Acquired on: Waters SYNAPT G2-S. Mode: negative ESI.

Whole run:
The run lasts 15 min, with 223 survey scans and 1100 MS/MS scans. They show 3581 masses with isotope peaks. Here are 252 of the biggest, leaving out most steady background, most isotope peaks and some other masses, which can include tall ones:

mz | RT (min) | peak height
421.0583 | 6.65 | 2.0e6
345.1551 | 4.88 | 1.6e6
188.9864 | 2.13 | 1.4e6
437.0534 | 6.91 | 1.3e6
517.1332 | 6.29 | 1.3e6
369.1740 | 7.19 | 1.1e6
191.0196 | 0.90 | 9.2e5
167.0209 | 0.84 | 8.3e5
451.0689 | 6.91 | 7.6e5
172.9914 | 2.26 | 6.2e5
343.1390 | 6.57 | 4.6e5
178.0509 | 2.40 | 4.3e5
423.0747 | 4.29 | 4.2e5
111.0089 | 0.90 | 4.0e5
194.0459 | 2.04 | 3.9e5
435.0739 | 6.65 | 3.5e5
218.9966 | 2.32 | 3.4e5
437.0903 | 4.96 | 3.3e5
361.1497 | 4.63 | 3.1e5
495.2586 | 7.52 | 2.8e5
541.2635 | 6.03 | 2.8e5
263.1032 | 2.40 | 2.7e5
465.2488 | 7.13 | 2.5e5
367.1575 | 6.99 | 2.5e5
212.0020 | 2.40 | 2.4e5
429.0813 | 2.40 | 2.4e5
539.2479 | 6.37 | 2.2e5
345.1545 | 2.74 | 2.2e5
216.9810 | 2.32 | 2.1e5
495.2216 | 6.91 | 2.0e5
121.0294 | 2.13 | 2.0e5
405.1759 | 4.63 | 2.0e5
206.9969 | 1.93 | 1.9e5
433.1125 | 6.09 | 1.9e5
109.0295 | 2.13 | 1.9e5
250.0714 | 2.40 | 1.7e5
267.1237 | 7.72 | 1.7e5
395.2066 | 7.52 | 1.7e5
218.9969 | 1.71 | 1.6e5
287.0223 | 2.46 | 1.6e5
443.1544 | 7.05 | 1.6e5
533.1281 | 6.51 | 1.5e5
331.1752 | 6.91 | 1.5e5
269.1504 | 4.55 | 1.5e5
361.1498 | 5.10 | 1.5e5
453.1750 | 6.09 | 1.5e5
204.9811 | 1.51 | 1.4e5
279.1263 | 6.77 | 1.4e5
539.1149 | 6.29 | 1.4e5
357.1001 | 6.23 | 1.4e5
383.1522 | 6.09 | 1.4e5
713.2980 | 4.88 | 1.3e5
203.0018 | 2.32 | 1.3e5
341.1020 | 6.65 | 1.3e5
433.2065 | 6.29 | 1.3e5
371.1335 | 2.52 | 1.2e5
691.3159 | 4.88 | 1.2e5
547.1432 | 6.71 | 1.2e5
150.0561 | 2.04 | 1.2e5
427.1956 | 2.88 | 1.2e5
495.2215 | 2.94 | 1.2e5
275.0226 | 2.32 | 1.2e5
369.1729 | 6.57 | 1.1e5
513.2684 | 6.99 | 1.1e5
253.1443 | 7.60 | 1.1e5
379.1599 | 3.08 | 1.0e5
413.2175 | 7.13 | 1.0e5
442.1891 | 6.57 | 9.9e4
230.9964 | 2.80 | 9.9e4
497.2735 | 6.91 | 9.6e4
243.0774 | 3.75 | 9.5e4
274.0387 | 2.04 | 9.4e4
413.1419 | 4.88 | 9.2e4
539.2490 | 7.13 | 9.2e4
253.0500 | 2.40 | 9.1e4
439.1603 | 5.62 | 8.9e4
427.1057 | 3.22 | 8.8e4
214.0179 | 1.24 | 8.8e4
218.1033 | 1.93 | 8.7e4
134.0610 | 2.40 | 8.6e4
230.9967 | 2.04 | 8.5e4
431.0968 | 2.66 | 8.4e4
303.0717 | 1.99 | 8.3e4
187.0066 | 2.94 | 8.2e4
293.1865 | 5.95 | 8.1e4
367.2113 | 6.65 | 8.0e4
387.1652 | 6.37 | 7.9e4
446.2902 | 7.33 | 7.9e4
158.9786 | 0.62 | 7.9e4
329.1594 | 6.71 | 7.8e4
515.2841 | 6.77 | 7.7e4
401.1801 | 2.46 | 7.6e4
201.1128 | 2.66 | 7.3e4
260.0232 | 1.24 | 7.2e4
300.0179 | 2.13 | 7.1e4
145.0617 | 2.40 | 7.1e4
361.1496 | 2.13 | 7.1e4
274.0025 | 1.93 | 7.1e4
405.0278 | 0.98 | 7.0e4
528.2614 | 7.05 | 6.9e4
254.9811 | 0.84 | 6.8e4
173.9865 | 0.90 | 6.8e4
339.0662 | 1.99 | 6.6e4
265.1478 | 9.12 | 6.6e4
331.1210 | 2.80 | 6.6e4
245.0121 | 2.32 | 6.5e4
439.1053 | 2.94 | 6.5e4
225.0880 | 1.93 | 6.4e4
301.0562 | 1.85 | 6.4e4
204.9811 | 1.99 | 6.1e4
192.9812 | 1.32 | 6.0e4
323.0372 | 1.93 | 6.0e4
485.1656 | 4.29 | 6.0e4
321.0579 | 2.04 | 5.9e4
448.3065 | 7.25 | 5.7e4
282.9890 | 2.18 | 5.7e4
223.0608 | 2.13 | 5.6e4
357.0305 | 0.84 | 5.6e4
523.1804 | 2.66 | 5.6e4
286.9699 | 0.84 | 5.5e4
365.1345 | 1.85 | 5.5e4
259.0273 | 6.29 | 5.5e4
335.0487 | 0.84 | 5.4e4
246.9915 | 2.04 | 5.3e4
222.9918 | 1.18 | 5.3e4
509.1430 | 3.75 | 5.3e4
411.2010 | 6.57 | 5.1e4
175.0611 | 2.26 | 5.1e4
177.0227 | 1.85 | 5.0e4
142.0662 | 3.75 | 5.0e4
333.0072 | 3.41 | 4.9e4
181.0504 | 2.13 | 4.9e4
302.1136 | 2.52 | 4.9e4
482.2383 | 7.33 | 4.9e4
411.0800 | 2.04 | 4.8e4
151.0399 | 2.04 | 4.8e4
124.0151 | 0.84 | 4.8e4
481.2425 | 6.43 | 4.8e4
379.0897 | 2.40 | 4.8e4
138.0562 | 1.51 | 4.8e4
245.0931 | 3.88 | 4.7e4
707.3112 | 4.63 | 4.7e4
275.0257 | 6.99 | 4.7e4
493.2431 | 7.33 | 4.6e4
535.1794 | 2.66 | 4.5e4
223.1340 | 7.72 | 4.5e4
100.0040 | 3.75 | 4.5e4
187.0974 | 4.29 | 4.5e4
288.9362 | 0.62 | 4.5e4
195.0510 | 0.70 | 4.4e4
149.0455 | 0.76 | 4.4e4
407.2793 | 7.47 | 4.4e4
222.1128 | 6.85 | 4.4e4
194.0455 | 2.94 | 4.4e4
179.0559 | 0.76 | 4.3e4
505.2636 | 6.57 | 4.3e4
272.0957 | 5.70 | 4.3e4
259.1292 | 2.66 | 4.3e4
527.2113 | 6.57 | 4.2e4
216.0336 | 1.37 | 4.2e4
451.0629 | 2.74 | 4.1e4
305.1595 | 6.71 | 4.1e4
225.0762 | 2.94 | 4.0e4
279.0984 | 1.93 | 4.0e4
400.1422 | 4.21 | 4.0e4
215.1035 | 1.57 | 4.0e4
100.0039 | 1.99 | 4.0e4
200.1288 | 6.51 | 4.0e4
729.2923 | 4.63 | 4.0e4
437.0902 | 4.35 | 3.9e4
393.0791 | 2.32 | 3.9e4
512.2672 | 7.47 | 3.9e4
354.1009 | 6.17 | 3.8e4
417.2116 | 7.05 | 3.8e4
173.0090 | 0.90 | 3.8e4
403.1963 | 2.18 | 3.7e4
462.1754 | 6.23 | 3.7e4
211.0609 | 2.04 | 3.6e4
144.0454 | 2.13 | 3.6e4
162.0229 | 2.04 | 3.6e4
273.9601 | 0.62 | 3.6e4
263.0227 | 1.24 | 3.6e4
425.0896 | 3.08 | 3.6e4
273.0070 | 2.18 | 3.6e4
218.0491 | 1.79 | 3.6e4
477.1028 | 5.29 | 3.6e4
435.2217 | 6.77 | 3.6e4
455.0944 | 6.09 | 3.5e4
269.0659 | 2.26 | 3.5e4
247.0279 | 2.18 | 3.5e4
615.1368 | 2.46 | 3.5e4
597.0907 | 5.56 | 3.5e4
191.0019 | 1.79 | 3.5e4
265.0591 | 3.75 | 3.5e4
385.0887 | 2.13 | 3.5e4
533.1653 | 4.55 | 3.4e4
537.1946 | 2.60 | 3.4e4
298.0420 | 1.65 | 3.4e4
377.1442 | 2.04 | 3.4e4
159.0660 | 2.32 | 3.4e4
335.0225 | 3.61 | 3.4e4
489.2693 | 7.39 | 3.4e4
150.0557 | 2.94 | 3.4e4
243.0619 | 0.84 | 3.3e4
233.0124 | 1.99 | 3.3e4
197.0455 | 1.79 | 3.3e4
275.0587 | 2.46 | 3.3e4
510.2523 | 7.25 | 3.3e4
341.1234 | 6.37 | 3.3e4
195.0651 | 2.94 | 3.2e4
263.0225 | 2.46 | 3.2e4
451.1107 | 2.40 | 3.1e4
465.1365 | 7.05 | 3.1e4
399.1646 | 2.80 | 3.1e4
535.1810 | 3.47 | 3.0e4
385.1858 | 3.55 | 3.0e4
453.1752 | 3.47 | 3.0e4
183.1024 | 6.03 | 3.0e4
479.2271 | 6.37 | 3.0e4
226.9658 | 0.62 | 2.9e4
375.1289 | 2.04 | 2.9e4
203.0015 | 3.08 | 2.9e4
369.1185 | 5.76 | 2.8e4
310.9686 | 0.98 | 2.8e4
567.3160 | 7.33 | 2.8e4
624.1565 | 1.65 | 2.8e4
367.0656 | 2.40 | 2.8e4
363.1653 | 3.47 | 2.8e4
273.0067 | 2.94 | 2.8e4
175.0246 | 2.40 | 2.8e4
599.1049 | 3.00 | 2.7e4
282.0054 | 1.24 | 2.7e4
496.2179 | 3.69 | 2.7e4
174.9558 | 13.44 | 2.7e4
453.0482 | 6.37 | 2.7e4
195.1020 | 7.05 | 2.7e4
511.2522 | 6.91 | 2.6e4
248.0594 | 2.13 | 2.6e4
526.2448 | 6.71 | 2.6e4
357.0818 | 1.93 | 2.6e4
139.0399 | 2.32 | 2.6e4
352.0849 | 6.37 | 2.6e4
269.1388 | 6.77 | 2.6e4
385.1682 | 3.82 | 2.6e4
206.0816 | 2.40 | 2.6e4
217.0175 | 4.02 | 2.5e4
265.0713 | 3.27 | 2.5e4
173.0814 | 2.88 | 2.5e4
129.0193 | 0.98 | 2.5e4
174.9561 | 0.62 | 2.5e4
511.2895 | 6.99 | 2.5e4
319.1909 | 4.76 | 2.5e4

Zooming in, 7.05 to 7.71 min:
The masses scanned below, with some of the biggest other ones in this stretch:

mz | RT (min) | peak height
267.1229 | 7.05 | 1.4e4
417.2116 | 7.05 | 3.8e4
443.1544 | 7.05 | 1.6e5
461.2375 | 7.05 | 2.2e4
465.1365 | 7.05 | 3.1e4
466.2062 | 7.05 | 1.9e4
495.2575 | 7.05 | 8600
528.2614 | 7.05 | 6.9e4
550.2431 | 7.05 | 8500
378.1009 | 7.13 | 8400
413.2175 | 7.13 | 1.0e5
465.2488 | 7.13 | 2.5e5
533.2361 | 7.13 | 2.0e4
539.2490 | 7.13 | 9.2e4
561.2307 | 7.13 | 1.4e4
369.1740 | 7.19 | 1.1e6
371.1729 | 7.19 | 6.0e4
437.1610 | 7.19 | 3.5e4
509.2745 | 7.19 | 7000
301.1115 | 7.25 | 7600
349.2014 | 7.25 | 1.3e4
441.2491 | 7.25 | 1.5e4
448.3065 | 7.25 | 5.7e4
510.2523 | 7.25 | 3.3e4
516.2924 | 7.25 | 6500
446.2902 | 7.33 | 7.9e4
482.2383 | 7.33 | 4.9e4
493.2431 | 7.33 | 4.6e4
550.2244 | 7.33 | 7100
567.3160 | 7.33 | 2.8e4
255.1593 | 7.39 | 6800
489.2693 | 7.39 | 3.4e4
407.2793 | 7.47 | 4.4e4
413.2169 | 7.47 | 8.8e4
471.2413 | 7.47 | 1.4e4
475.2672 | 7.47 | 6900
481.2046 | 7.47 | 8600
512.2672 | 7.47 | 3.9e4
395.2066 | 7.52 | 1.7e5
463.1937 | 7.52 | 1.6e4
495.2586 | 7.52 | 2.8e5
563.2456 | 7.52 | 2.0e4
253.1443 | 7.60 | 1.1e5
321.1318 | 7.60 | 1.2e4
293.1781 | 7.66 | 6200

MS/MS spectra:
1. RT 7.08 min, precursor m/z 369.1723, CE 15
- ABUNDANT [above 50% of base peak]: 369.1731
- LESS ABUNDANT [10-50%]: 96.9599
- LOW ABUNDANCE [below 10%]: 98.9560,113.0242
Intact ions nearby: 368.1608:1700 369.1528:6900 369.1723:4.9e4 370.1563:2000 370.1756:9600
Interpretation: Likely epiandrosterone sulfate, CC12CCC3C(CCC4CC(OS(=O)(=O)O)CCC43C)C1CCC2=O (C19H30O5S, [M-H]-). Likely class: Steroids and steroid derivatives. A better scan would help confirm this.
Chance of each structure for C19H30O5S [M-H]-:
- epiandrosterone sulfate, CC12CCC3C(CCC4CC(OS(=O)(=O)O)CCC43C)C1CCC2=O: 0.73
- 4-androsten-3beta,17beta-diol 17-sulfate, CC12CCC(O)C=C1CCC1C2CCC2(C)C(OS(=O)(=O)O)CCC12: 0.04
- something else: 0.23
Annotated peaks:
- 369.1731 = C19H29O5S- precursor
- 113.0242 = C5H5O3-
- 96.9599 = HO4S- hydrogen sulfate

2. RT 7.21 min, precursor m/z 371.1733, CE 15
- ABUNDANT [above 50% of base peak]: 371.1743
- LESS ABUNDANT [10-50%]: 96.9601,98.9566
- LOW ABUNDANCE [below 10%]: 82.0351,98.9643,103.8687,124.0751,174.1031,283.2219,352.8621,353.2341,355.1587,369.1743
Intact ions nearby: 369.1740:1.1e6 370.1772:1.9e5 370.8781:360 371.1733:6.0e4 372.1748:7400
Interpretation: Candidate ion formulas, none certain: C15H33O6P2-, score 0.22. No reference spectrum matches.

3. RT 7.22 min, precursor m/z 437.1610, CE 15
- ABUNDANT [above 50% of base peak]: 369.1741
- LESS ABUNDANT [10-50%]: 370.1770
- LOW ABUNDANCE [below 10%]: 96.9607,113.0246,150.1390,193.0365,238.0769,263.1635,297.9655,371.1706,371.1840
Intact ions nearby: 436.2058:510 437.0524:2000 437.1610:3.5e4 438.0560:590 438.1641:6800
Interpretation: Appears at about the same time as scan 1, and together they fit one molecule, C19H30O5S, as [M-H]- there and [M-H+HCOONa]- here. That would make the ion C20H30NaO7S-.
Annotated peaks:
- 371.1840 = C20H28NaO5- loss of H2O2S
- 113.0246 = C5H5O3-
- 96.9607 = HO4S-

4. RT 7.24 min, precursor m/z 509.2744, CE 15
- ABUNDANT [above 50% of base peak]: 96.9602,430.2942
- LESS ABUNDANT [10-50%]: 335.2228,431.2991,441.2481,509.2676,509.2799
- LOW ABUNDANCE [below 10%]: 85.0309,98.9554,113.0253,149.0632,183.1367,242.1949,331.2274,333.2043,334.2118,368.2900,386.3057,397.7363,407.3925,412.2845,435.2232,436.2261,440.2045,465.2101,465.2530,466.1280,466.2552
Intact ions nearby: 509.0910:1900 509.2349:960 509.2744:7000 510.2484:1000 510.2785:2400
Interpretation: Tentative composition C27H41O9-. A better scan would help confirm this. Much of the strong signal is not assigned to this ion.

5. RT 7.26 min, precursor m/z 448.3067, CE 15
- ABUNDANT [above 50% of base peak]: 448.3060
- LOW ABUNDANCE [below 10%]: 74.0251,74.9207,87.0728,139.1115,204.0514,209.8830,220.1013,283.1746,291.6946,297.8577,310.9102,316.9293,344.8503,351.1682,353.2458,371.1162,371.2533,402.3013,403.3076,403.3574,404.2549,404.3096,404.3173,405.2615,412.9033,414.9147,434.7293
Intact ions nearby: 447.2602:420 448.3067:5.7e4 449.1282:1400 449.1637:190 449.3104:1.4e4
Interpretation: Tentative composition C26H42NO5-.

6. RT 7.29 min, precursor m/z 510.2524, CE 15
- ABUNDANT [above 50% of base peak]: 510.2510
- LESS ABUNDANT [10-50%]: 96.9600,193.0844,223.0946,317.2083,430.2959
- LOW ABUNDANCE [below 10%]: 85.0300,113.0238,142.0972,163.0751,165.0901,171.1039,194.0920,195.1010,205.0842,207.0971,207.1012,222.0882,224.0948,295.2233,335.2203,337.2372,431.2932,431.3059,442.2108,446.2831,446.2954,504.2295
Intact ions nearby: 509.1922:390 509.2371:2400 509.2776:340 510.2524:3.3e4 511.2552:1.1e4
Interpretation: Tentative composition C26H40NO7S-. A better scan would help confirm this.

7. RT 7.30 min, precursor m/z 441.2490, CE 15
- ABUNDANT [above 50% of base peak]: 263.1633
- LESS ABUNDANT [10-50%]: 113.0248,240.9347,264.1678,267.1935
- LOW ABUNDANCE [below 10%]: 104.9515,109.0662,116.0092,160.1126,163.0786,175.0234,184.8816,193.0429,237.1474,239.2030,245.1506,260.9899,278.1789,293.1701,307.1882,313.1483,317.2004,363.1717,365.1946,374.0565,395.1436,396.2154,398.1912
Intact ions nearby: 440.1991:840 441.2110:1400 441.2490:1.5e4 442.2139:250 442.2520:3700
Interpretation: Tentative composition C23H37O8-.
Annotated peaks:
- 365.1946 = C20H29O6- loss of C3H8O2
- 263.1633 = C16H23O3-
- 239.2030 = C15H27O2-
- 113.0248 = C5H5O3-
- 109.0662 = C7H9O-

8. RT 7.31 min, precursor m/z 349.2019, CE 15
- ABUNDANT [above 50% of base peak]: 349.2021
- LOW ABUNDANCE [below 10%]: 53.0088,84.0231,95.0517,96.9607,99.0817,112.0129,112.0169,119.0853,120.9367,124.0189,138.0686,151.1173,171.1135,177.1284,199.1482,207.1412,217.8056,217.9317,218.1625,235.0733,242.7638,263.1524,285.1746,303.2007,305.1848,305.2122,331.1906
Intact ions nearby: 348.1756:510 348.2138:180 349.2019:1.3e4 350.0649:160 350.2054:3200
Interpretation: Tentative composition C20H29O5-.

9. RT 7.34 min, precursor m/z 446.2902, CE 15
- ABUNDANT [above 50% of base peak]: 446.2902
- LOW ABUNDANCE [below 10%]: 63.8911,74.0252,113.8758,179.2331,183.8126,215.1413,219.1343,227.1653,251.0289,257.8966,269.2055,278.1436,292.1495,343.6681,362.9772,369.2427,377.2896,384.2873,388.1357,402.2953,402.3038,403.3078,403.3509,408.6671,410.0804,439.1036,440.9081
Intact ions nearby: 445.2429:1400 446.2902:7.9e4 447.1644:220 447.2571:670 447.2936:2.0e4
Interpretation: Tentative composition C26H40NO5-.

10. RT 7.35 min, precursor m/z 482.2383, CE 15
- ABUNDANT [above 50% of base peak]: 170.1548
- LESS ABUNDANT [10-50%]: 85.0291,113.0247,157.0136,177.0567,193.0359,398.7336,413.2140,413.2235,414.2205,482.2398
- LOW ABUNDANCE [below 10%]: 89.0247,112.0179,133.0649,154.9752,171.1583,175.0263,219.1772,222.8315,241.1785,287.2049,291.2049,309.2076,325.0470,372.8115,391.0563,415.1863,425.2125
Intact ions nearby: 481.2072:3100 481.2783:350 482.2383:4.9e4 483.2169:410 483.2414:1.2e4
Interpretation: Tentative composition C24H36NO9-.
Annotated peaks:
- 482.2398 = C24H36NO9- precursor
- 309.2076 = C18H29O4-
- 219.1772 = C15H23O-
- 193.0359 = C6H9O7-
- 177.0567 = C10H9O3-
- 175.0263 = C6H7O6-
- 170.1548 = C10H20NO-
- 157.0136 = C6H5O5-
- 133.0649 = C9H9O-
- 113.0247 = C5H5O3-
- 89.0247 = C3H5O3-
- 85.0291 = C4H5O2-

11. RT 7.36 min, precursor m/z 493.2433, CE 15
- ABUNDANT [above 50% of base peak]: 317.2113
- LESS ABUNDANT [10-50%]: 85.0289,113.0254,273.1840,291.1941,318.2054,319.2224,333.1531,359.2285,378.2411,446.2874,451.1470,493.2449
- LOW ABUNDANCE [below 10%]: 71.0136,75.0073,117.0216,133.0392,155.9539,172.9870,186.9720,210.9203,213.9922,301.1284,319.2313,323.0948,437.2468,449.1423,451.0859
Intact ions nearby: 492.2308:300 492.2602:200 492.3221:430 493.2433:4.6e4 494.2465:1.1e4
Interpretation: Tentative composition C26H37O9-.
Annotated peaks:
- 493.2449 = C26H37O9- precursor
- 333.1531 = C15H25O8-
- 317.2113 = C20H29O3-
- 301.1284 = C14H21O7-
- 273.1840 = C18H25O2-
- 113.0254 = C5H5O3-
- 85.0289 = C4H5O2-
- 71.0136 = C3H3O2-

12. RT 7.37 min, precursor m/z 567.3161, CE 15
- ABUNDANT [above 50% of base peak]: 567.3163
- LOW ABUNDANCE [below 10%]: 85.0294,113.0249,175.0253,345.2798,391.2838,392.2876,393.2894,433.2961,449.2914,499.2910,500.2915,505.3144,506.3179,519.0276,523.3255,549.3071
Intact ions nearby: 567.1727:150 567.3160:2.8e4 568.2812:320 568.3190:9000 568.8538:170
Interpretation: Tentatively deoxycholic acid 3-glucuronide, CC(CCC(=O)O)C1CCC2C3CCC4CC(OC5OC(C(=O)O)C(O)C(O)C5O)CCC4(C)C3CC(O)C12C or a related isomer (C30H48O10, [M-H]-).
Chance of each structure for C30H48O10 [M-H]-:
- deoxycholic acid 3-glucuronide, CC(CCC(=O)O)C1CCC2C3CCC4CC(OC5OC(C(=O)O)C(O)C(O)C5O)CCC4(C)C3CC(O)C12C: 0.49
- hyodeoxycholate 6-O-(beta-glucuronate), CC(CCC(=O)O)C1CCC2C3CC(OC4OC(C(=O)O)C(O)C(O)C4O)C4CC(O)CCC4(C)C3CCC12C: 0.06
- something else: 0.45
Annotated peaks:
- 567.3163 = C30H47O10- precursor
- 549.3071 = C30H45O9- loss of H2O
- 523.3255 = C29H47O8- loss of CO2
- 505.3144 = C29H45O7- loss of CH2O3
- 499.2910 = C26H43O9- loss of C4H4O
- 449.2914 = C26H41O6-
- 433.2961 = C26H41O5-
- 391.2838 = C24H39O4-
- 345.2798 = C23H37O2-
- 175.0253 = C6H7O6-
- 113.0249 = C5H5O3-
- 85.0294 = C4H5O2-

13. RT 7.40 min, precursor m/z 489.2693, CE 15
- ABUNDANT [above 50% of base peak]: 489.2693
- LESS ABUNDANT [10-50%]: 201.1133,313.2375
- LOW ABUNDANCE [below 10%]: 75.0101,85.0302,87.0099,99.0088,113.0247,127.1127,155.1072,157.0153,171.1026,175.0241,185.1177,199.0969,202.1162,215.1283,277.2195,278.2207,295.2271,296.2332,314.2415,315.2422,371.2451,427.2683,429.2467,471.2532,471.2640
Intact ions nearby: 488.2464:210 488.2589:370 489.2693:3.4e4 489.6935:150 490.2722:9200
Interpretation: C24H41O10-; most likely C24H42O10 as [M-H]-. No structure assigned.
Chance of each structure for C24H42O10 [M-H]-:
- 9-Hydroxy-10-O-glucuronoside-12Z-octadecenoate, CCCCCC=CCC(OC1OC(C(=O)O)C(O)C(O)C1O)C(O)CCCCCCCC(=O)O: 0.08
- 10-Hydroxy-octadec-12Z-enoate-9-glucuronide, CCCCCC=CCC(O)C(CCCCCCCC(=O)O)OC1OC(C(=O)O)C(O)C(O)C1O: 0.07
- 12-Hydroxy-13-O-glucuronoside-octadec-9Z-enoate, CCCCCC(O)C(CC=CCCCCCCCC(=O)O)OC1OC(C(=O)O)C(O)C(O)C1O: 0.04
- something else: 0.81
Annotated peaks:
- 489.2693 = C24H41O10- precursor
- 471.2640 = C24H39O9- loss of H2O
- 429.2467 = C22H37O8- loss of C2H4O2
- 427.2683 = C23H39O7- loss of CH2O3
- 313.2375 = C18H33O4-
- 295.2271 = C18H31O3-
- 277.2195 = C18H29O2-
- 215.1283 = C11H19O4-
- 201.1133 = C10H17O4-
- 185.1177 = C10H17O3-
- 175.0241 = C6H7O6-
- 171.1026 = C9H15O3-
- 113.0247 = C5H5O3-
- 85.0302 = C4H5O2-
- 75.0101 = C2H3O3-

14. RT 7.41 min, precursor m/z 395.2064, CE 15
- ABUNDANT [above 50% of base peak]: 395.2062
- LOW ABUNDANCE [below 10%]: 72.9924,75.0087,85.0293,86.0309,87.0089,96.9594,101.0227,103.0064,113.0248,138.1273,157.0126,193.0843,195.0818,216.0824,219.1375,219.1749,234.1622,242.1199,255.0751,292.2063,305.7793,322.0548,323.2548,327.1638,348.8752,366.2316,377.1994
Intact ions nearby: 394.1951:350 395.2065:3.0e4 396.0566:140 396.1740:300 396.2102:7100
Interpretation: Tentative composition C21H31O7-.
Annotated peaks:
- 395.2062 = C21H31O7- precursor
- 377.1994 = C21H29O6- loss of H2O
- 219.1749 = C15H23O-
- 219.1375 = C14H19O2-
- 195.0818 = C14H11O-
- 113.0248 = C5H5O3-
- 87.0089 = C3H3O3-
- 85.0293 = C4H5O2-
- 75.0087 = C2H3O3-
- 72.9924 = C2HO3-

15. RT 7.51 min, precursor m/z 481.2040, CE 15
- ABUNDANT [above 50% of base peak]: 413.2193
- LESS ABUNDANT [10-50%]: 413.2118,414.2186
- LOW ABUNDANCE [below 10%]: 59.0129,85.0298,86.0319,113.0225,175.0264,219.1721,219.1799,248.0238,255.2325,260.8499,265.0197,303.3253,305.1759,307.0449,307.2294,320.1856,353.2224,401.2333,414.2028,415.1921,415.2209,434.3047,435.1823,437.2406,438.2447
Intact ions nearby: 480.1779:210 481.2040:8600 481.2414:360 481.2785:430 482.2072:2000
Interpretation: Formula: undetermined. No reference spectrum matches.

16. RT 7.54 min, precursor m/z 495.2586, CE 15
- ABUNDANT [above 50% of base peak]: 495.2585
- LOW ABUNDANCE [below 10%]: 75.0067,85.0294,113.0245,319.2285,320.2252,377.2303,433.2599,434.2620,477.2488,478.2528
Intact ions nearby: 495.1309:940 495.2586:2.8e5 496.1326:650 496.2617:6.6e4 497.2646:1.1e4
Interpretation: C26H39O9-; most likely C26H40O9 as [M-H]-. No structure assigned.
Chance of each structure for C26H40O9 [M-H]-:
- CC12CCC3C4CCC(O)CC4CCC3C1CCC2C(=O)COC1OC(C(=O)O)C(O)C(O)C1O: 0.28
- O=C(O)CCCC=CCC=CCC=CCC=CCCCCCOC1OC(C(=O)O)C(O)C(O)C1O: 0.08
- Virescenoside F, C=CC1(C)CCC2C(=CCC3C2(C)CC(O)C(O)C3(C)COC2OC(C(=O)O)C(O)C(O)C2O)C1: 0.05
- something else: 0.59
Annotated peaks:
- 495.2585 = C26H39O9- precursor
- 477.2488 = C26H37O8- loss of H2O
- 433.2599 = C25H37O6- loss of CH2O3
- 319.2285 = C20H31O3-
- 113.0245 = C5H5O3-
- 85.0294 = C4H5O2-

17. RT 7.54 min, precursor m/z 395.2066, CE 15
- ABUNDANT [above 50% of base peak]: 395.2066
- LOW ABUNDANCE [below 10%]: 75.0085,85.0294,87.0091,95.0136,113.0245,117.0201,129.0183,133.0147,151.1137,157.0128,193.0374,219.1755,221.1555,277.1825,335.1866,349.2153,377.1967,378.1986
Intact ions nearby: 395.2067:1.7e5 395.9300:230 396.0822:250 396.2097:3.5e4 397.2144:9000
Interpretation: Ion formula C21H31O7-; adduct and structure open.
Annotated peaks:
- 395.2066 = C21H31O7- precursor
- 377.1967 = C21H29O6- loss of H2O
- 335.1866 = C19H27O5- loss of C2H4O2
- 277.1825 = C17H25O3-
- 221.1555 = C14H21O2-
- 219.1755 = C15H23O-
- 151.1137 = C10H15O-
- 133.0147 = C4H5O5-
- 129.0183 = C5H5O4-
- 117.0201 = C4H5O4-
- 113.0245 = C5H5O3-
- 95.0136 = C5H3O2-
- 87.0091 = C3H3O3-
- 85.0294 = C4H5O2-
- 75.0085 = C2H3O3-

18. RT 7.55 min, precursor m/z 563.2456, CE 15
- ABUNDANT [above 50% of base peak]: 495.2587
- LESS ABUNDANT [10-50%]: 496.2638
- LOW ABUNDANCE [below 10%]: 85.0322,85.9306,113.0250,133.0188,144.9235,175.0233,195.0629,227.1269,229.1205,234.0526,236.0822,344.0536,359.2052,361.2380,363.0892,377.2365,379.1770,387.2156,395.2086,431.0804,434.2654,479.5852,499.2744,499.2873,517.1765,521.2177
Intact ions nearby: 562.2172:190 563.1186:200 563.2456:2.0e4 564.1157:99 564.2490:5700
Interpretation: Appears at about the same time as scan 16, and together they fit one molecule, C26H40O9, as [M-H]- there and [M-H+HCOONa]- here. Without that clue: Candidate ion formulas, none certain: C31H36FN4O3S-, score 0.17. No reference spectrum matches.

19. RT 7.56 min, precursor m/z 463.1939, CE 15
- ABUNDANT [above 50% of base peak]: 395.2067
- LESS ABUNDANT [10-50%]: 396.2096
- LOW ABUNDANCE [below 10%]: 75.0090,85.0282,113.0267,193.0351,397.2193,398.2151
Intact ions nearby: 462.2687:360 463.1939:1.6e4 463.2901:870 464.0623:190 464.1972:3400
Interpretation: C22H32NaO9-; most likely C21H32O7 as [M-H+HCOONa]-. No structure assigned. This ion alone may not settle the call.

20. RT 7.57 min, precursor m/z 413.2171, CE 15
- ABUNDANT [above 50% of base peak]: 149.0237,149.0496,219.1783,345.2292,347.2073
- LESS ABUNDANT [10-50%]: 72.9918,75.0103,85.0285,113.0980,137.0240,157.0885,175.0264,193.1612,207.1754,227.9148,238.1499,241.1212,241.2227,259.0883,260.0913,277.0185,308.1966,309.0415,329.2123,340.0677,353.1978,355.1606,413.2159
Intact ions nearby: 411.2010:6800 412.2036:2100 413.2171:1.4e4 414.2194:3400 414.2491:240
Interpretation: Ion formula C21H33O8-; adduct and structure open. This ion alone may not settle the call.

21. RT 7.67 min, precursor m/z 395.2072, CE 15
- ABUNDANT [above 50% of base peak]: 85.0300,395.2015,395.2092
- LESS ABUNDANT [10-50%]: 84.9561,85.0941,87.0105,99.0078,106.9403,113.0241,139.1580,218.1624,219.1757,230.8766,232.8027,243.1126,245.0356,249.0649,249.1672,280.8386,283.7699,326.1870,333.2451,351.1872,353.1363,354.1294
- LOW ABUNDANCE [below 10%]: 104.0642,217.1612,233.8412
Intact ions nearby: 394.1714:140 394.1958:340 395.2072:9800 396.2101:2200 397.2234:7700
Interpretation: Comes out with scan 19, and together they fit one molecule, C21H32O7, as [M-H+HCOONa]- there and [M-H]- here. The ion is then C21H31O7-.

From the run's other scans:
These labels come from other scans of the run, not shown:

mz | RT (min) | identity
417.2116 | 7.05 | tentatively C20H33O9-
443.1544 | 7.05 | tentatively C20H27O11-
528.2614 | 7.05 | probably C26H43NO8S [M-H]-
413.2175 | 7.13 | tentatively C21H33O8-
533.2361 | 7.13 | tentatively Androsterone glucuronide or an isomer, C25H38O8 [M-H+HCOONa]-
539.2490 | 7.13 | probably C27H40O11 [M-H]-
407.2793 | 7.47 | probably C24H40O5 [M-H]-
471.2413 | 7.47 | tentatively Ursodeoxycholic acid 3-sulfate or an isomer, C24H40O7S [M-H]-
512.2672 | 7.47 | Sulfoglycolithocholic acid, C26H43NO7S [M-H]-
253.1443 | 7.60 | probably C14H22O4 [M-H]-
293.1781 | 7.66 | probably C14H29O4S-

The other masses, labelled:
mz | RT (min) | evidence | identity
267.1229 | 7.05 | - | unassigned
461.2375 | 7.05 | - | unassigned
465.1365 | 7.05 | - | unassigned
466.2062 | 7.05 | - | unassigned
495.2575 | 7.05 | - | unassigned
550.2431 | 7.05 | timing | probably [M+Na-2H]- of the molecule that gives 528.2614 (C26H43NO8S)
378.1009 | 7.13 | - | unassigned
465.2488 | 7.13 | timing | probably [M-H]- of the molecule that gives 533.2361 (tentatively Androsterone glucuronide or an isomer)
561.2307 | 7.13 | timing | probably [M+Na-2H]- of the molecule that gives 539.2490 (C27H40O11)
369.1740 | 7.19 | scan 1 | likely epiandrosterone sulfate, C19H30O5S [M-H]-
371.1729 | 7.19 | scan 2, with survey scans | probably an isotope peak of 369.1740
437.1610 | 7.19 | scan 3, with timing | probably [M-H+HCOONa]- of the molecule that gives 369.1740 (likely epiandrosterone sulfate)
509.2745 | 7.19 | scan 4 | tentatively C27H41O9- (the spectrum may be mixed)
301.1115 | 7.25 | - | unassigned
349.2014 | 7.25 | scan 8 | tentatively C20H29O5-
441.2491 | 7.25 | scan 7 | tentatively C23H37O8-
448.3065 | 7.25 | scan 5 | tentatively C26H42NO5-
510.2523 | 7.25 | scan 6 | tentatively C26H40NO7S-
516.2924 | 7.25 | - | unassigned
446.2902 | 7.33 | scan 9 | tentatively C26H40NO5-
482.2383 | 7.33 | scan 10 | tentatively C24H36NO9-
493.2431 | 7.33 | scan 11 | tentatively C26H37O9-
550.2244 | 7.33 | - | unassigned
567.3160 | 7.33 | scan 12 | tentatively deoxycholic acid 3-glucuronide or an isomer, C30H48O10 [M-H]-
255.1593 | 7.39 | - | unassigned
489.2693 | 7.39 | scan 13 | probably C24H42O10 [M-H]-
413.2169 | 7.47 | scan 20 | probably C21H33O8-
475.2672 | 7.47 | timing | probably [M-H+HCOONa]- of the molecule that gives 407.2793 (C24H40O5)
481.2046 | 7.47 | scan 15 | unassigned
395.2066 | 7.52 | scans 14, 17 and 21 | tentatively C21H31O7-
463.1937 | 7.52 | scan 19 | probably C21H32O7 [M-H+HCOONa]-
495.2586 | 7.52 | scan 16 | probably C26H40O9 [M-H]-
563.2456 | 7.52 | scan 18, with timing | probably [M-H+HCOONa]- of the molecule that gives 495.2586 (C26H40O9)
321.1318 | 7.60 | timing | probably [M-H+HCOONa]- of the molecule that gives 253.1443 (C14H22O4)

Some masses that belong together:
- At 7.05 min, 2 masses probably come from one molecule, C26H43NO8S: 528.2614 [M-H]- and 550.2431 [M+Na-2H]-.
- At 7.13 min, 2 masses probably come from one molecule, tentatively Androsterone glucuronide or an isomer (C25H38O8): 533.2361 [M-H+HCOONa]- and 465.2488 [M-H]-.
- At 7.13 min, 2 masses probably come from one molecule, C27H40O11: 539.2490 [M-H]- and 561.2307 [M+Na-2H]-.
- At 7.19 min, 2 masses probably come from one molecule, likely epiandrosterone sulfate (C19H30O5S): 369.1740 [M-H]- and 437.1610 [M-H+HCOONa]-.
- At 7.47 min, 2 masses probably come from one molecule, C24H40O5: 407.2793 [M-H]- and 475.2672 [M-H+HCOONa]-.
- At 7.52 min, 2 masses probably come from one molecule, C26H40O9: 495.2586 [M-H]- and 563.2456 [M-H+HCOONa]-.
- At 7.60 min, 2 masses probably come from one molecule, C14H22O4: 253.1443 [M-H]- and 321.1318 [M-H+HCOONa]-.